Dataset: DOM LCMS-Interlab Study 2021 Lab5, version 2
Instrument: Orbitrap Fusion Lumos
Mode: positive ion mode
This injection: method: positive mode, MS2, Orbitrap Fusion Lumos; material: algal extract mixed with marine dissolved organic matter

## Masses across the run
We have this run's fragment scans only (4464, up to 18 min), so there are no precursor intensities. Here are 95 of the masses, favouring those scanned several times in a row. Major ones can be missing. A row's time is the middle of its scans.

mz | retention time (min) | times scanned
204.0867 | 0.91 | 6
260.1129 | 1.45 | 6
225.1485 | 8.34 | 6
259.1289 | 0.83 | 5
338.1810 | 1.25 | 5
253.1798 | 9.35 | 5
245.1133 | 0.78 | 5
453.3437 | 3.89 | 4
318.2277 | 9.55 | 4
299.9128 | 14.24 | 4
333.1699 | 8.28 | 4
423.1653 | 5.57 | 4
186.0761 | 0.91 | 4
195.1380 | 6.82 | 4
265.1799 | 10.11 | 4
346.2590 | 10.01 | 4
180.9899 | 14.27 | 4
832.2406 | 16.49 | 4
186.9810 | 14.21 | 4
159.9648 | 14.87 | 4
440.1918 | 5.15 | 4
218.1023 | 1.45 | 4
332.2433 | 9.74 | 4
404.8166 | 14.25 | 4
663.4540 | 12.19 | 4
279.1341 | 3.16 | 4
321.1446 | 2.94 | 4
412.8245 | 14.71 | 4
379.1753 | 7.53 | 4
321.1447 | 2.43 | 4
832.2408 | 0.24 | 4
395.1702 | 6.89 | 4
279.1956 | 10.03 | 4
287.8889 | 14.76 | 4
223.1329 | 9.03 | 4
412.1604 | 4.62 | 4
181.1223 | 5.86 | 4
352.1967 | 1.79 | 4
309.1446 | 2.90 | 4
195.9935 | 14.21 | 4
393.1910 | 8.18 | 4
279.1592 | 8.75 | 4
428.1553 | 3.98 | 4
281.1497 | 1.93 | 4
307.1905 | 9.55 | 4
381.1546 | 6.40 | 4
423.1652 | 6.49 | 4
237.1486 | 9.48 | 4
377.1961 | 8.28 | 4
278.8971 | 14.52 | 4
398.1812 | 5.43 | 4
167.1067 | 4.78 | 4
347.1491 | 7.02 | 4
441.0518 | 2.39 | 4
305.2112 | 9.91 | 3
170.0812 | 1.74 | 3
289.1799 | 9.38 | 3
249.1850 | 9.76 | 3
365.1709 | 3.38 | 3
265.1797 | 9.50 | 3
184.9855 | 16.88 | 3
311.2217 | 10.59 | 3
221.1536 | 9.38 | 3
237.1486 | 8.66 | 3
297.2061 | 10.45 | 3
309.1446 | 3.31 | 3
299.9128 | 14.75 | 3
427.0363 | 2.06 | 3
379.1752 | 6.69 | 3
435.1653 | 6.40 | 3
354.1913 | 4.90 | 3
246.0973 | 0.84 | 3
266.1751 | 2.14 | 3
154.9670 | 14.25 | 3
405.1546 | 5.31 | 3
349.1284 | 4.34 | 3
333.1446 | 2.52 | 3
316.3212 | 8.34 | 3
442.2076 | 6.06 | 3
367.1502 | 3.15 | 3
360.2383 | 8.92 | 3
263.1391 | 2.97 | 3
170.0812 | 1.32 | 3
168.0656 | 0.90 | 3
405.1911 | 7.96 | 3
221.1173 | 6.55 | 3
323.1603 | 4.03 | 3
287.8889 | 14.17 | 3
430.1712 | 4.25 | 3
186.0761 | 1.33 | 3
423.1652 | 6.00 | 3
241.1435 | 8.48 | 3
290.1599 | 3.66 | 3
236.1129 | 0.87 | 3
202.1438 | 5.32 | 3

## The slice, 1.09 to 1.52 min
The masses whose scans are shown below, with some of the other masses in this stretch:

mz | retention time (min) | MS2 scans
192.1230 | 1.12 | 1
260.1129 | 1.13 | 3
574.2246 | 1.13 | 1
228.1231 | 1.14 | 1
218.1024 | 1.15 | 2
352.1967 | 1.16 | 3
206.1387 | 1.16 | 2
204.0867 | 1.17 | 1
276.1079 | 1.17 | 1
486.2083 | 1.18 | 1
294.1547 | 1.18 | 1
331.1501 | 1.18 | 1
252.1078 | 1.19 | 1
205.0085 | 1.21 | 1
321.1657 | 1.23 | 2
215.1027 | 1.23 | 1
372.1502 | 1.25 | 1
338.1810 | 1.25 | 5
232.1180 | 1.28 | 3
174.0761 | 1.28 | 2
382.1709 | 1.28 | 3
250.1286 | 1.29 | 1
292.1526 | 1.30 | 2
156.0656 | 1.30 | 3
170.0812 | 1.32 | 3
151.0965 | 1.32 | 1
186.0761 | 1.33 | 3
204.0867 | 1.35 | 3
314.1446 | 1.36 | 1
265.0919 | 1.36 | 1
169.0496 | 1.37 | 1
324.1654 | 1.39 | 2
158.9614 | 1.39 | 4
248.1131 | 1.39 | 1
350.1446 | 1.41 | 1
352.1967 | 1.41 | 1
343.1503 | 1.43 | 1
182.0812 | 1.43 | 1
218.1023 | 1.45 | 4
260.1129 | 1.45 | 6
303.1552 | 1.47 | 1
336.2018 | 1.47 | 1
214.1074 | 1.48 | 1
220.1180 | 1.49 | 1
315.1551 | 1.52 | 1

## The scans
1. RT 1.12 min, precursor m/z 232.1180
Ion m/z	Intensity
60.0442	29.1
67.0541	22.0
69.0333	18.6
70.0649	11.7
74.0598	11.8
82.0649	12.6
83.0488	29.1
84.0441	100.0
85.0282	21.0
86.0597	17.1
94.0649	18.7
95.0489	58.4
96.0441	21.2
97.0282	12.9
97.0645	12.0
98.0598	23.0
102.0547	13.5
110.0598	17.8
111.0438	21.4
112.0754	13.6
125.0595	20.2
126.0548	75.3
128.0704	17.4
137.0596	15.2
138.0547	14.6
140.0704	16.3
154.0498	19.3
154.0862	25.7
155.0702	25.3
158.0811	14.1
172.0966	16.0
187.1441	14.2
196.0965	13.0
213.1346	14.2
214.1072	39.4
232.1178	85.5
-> The ion is C10H18NO5+.

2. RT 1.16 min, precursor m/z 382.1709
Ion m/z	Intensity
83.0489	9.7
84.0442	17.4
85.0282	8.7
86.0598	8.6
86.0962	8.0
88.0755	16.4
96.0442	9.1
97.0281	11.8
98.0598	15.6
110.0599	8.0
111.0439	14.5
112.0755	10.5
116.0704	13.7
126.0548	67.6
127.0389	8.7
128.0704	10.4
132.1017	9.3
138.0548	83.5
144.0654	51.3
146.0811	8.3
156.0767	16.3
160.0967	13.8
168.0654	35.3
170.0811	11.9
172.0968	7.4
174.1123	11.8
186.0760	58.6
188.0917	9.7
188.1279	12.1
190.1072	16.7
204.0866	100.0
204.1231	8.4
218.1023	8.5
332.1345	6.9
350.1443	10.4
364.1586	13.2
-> Assigned ions: 204.0866 C8H14NO5+, 138.0548 C7H8NO2+. [M+H]+ of C15H27NO10; a weak lead is alpha-Fucp-(1->3)-GlcpNAcOMe, COC1OC(CO)C(O)C(OC2OC(C)C(O)C(O)C2O)C1NC(C)=O or something close to it. Class: Organooxygen compounds.

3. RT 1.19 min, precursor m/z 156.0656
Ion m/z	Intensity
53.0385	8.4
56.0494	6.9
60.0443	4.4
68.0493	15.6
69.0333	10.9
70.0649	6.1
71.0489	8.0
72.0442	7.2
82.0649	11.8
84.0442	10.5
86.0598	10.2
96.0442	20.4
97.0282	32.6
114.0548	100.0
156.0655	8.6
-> The ion is C7H10NO3+.

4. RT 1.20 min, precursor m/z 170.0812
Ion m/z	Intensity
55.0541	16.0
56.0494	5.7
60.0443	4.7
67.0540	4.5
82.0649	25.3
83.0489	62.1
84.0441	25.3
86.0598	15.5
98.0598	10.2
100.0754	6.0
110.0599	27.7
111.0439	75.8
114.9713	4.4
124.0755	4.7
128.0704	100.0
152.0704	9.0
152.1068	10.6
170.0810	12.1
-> The ion is C8H12NO3+.

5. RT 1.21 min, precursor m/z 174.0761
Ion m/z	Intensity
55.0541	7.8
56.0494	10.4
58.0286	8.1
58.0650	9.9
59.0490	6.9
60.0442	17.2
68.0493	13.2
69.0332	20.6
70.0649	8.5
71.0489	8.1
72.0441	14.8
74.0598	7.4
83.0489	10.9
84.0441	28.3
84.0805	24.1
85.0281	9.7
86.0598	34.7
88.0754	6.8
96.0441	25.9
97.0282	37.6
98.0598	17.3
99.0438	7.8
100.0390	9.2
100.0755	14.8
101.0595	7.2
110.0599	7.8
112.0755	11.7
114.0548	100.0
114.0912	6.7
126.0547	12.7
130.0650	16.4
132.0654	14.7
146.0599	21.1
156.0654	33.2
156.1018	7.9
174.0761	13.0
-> The ion is C7H12NO4+.

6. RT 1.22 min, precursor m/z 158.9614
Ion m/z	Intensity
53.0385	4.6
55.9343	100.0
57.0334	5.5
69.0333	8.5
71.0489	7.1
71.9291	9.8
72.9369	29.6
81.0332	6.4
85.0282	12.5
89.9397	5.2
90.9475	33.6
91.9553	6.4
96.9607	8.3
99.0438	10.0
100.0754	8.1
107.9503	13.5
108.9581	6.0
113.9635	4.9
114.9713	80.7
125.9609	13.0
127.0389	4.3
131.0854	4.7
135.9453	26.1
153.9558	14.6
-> Reads as salt cluster ion.

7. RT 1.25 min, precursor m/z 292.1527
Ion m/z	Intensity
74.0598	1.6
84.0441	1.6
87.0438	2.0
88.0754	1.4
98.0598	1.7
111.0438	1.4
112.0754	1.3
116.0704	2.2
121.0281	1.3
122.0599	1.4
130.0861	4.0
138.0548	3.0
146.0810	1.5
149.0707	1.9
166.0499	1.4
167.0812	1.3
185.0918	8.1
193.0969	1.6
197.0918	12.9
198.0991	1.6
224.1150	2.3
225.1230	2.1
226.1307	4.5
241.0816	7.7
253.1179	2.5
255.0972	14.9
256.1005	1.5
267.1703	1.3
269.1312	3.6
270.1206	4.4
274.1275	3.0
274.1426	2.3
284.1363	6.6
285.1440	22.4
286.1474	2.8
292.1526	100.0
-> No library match. Formula: undetermined. Mass differences fit H2O to 274.1426. Small ions: 138.0548 C7H8NO2+, 130.0861 C6H12NO2+, 116.0704 C5H10NO2+, 98.0598 C5H8NO+, 87.0438 C4H7O2+.

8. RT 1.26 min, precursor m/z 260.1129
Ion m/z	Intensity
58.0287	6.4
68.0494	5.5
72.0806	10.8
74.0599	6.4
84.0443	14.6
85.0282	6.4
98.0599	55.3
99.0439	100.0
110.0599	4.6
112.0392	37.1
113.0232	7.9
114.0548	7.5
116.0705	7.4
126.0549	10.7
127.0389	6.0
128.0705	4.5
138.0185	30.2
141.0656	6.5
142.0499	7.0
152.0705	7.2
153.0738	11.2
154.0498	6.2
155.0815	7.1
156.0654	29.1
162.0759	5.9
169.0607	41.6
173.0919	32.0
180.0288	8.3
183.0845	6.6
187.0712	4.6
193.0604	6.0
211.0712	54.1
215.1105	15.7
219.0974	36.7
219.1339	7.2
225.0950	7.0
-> Ion C11H18NO6+, likely [M+H]+ of C11H17NO6; structure open.

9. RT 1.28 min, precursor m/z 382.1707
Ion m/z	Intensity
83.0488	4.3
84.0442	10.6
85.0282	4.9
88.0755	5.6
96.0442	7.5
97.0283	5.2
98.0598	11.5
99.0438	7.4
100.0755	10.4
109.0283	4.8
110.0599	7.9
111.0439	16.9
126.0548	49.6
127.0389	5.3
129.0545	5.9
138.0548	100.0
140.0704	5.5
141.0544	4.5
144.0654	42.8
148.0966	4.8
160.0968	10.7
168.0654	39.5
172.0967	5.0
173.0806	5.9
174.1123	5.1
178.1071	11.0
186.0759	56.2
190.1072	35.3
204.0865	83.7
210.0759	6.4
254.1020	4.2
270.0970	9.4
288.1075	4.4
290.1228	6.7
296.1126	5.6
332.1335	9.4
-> Ion C15H28NO10+, likely [M+H]+ of C15H27NO10; structure open. Class: Organooxygen compounds.

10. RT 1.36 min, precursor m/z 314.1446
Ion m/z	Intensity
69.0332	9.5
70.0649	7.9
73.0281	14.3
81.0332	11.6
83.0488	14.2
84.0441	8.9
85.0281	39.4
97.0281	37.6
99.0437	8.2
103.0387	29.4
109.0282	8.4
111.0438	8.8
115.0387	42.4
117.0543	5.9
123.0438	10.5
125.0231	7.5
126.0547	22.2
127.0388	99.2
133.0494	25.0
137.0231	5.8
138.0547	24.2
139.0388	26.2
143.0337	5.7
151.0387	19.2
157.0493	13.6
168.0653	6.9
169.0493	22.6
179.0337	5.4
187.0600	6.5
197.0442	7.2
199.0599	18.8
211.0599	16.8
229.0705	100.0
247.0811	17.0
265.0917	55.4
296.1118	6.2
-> The ion is C11H24NO9+. Class: Organooxygen compounds.

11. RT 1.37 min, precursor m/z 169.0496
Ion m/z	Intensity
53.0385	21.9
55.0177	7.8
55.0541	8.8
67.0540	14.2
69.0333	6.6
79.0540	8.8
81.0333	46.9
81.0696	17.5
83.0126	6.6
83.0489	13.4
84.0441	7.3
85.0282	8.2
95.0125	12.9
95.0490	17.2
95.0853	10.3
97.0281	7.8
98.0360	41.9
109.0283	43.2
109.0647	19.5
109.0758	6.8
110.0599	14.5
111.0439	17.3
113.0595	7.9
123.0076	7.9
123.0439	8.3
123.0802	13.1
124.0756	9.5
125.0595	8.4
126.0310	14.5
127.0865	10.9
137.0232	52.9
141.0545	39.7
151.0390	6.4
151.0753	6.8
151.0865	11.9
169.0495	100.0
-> Assigned ions: 141.0545 C7H9O3+, 137.0232 C7H5O3+, 109.0283 C6H5O2+, 81.0696 C6H9+, 81.0333 C5H5O+, 53.0385 C4H5+. The ion is best explained as C8H9O4+.

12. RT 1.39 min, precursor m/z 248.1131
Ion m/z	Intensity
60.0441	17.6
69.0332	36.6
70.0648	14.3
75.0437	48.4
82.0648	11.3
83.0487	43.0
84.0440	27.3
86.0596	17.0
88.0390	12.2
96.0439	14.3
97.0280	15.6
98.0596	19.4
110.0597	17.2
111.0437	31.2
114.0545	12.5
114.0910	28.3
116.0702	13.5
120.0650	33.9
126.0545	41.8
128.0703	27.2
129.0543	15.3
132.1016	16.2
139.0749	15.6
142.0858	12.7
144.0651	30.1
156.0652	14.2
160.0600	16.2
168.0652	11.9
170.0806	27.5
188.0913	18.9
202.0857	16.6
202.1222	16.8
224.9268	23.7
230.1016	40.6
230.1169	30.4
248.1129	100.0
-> The ion is C10H18NO6+.

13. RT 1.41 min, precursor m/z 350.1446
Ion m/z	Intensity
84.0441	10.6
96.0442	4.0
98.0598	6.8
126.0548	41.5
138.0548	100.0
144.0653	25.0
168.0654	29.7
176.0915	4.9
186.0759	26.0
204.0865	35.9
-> The ion is C14H24NO9+.

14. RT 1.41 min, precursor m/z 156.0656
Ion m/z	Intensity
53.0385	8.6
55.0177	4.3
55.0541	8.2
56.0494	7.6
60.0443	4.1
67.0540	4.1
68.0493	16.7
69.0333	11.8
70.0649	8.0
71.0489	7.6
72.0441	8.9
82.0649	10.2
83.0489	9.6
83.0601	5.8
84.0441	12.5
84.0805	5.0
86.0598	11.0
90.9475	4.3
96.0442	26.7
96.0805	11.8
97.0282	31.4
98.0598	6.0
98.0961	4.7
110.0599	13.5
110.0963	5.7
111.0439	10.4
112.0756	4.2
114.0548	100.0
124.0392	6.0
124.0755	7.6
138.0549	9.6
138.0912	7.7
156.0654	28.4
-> The ion is C7H10NO3+.

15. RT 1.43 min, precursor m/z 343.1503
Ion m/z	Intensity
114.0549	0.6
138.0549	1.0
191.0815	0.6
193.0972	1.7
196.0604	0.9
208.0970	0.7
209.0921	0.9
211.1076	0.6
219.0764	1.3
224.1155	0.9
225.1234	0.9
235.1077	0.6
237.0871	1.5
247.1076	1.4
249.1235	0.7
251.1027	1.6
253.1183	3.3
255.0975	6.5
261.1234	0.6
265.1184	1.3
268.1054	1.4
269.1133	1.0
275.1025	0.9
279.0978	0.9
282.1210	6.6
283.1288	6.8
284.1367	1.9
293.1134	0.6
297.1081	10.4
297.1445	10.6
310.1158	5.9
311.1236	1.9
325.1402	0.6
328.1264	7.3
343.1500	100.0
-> Ion C15H23N2O7+, likely [M+H]+ of C15H22N2O7; structure open. Class: Carboxylic acids and derivatives.

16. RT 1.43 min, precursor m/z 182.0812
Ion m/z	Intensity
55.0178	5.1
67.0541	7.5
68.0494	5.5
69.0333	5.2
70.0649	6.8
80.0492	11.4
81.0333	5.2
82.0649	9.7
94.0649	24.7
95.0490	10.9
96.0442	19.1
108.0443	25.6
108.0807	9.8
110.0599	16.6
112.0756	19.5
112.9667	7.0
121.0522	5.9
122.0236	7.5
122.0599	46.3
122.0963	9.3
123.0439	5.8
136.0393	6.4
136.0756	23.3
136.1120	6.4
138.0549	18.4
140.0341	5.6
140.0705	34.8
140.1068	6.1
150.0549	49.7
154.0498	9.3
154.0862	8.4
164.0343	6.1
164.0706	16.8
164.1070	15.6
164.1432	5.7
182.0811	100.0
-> Fragment formulas: 150.0549 C8H8NO2+, 140.0705 C7H10NO2+, 122.0599 C7H8NO+, 108.0443 C6H6NO+. The ion is C9H12NO3+.

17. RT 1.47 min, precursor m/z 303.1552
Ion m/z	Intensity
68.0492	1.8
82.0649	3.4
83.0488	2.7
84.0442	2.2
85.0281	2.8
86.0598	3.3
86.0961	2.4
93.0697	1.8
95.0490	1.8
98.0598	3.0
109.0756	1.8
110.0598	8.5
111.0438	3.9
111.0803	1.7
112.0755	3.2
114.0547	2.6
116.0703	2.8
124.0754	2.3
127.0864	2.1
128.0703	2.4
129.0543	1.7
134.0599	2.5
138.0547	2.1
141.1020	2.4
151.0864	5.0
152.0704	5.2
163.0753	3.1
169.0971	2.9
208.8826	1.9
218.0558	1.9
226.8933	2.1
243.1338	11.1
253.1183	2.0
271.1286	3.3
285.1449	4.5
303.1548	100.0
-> The ion is C13H23N2O6+.

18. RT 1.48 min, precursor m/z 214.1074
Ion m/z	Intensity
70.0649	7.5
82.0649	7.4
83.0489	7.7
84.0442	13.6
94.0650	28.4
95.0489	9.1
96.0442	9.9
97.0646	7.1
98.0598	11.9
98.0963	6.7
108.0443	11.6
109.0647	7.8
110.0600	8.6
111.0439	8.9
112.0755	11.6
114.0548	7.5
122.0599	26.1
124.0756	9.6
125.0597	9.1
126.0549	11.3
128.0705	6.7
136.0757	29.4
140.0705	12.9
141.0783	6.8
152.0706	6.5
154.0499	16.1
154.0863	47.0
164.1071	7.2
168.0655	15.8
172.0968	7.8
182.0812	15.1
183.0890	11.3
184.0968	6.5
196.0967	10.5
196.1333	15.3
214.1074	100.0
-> The ion is C10H16NO4+.

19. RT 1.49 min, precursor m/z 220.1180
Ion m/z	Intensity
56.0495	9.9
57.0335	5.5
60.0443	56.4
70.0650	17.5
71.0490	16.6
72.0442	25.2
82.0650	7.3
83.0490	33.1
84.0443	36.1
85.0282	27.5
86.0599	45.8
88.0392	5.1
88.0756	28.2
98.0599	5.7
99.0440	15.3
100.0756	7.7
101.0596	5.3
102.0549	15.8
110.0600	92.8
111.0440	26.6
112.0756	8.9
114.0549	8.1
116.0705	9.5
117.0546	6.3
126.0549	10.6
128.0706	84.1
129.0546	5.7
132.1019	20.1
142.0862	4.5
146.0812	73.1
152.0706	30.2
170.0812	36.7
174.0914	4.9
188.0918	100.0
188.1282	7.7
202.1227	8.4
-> The ion is C9H18NO5+. Class: Organooxygen compounds.

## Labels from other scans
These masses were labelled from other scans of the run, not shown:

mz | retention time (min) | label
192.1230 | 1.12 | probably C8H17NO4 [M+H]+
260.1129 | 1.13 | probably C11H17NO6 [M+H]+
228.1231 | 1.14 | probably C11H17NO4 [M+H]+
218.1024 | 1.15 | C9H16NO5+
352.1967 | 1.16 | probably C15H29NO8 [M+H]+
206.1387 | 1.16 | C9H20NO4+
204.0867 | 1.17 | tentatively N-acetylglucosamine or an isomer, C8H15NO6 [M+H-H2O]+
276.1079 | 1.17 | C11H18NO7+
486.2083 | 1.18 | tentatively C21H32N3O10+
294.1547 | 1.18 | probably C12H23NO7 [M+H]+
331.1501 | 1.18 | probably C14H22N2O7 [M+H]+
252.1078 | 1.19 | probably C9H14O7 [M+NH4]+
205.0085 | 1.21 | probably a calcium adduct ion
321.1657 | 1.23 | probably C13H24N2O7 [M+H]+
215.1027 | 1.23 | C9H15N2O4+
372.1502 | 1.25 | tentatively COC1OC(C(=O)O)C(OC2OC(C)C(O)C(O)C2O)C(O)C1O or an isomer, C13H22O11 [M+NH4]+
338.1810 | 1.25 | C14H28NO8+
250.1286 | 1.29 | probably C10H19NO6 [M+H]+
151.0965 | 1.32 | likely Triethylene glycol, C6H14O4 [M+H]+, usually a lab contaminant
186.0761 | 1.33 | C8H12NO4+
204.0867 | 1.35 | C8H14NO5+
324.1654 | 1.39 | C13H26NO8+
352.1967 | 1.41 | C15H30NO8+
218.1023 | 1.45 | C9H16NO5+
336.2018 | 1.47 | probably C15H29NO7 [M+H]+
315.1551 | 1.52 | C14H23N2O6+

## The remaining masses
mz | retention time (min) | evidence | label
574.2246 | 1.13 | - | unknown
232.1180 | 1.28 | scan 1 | C10H18NO5+
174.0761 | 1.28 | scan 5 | C7H12NO4+
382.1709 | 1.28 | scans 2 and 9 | tentatively alpha-Fucp-(1->3)-GlcpNAcOMe or an isomer, C15H27NO10 [M+H]+
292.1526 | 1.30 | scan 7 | unknown
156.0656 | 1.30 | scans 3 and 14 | C7H10NO3+
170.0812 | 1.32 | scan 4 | C8H12NO3+
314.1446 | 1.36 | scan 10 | C11H24NO9+
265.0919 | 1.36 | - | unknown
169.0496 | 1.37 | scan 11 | C8H9O4+
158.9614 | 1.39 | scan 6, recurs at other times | probably a salt cluster ion (perhaps background, or a peak's tail)
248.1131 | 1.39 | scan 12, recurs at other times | C10H18NO6+ (perhaps background, or a peak's tail)
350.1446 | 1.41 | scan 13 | C14H24NO9+
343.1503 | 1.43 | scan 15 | probably C15H22N2O7 [M+H]+
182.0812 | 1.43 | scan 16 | C9H12NO3+
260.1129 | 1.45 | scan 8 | probably C11H17NO6 [M+H]+
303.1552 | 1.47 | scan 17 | C13H23N2O6+
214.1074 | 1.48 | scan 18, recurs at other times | C10H16NO4+ (perhaps background, or a peak's tail)
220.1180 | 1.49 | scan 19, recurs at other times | C9H18NO5+ (perhaps background, or a peak's tail)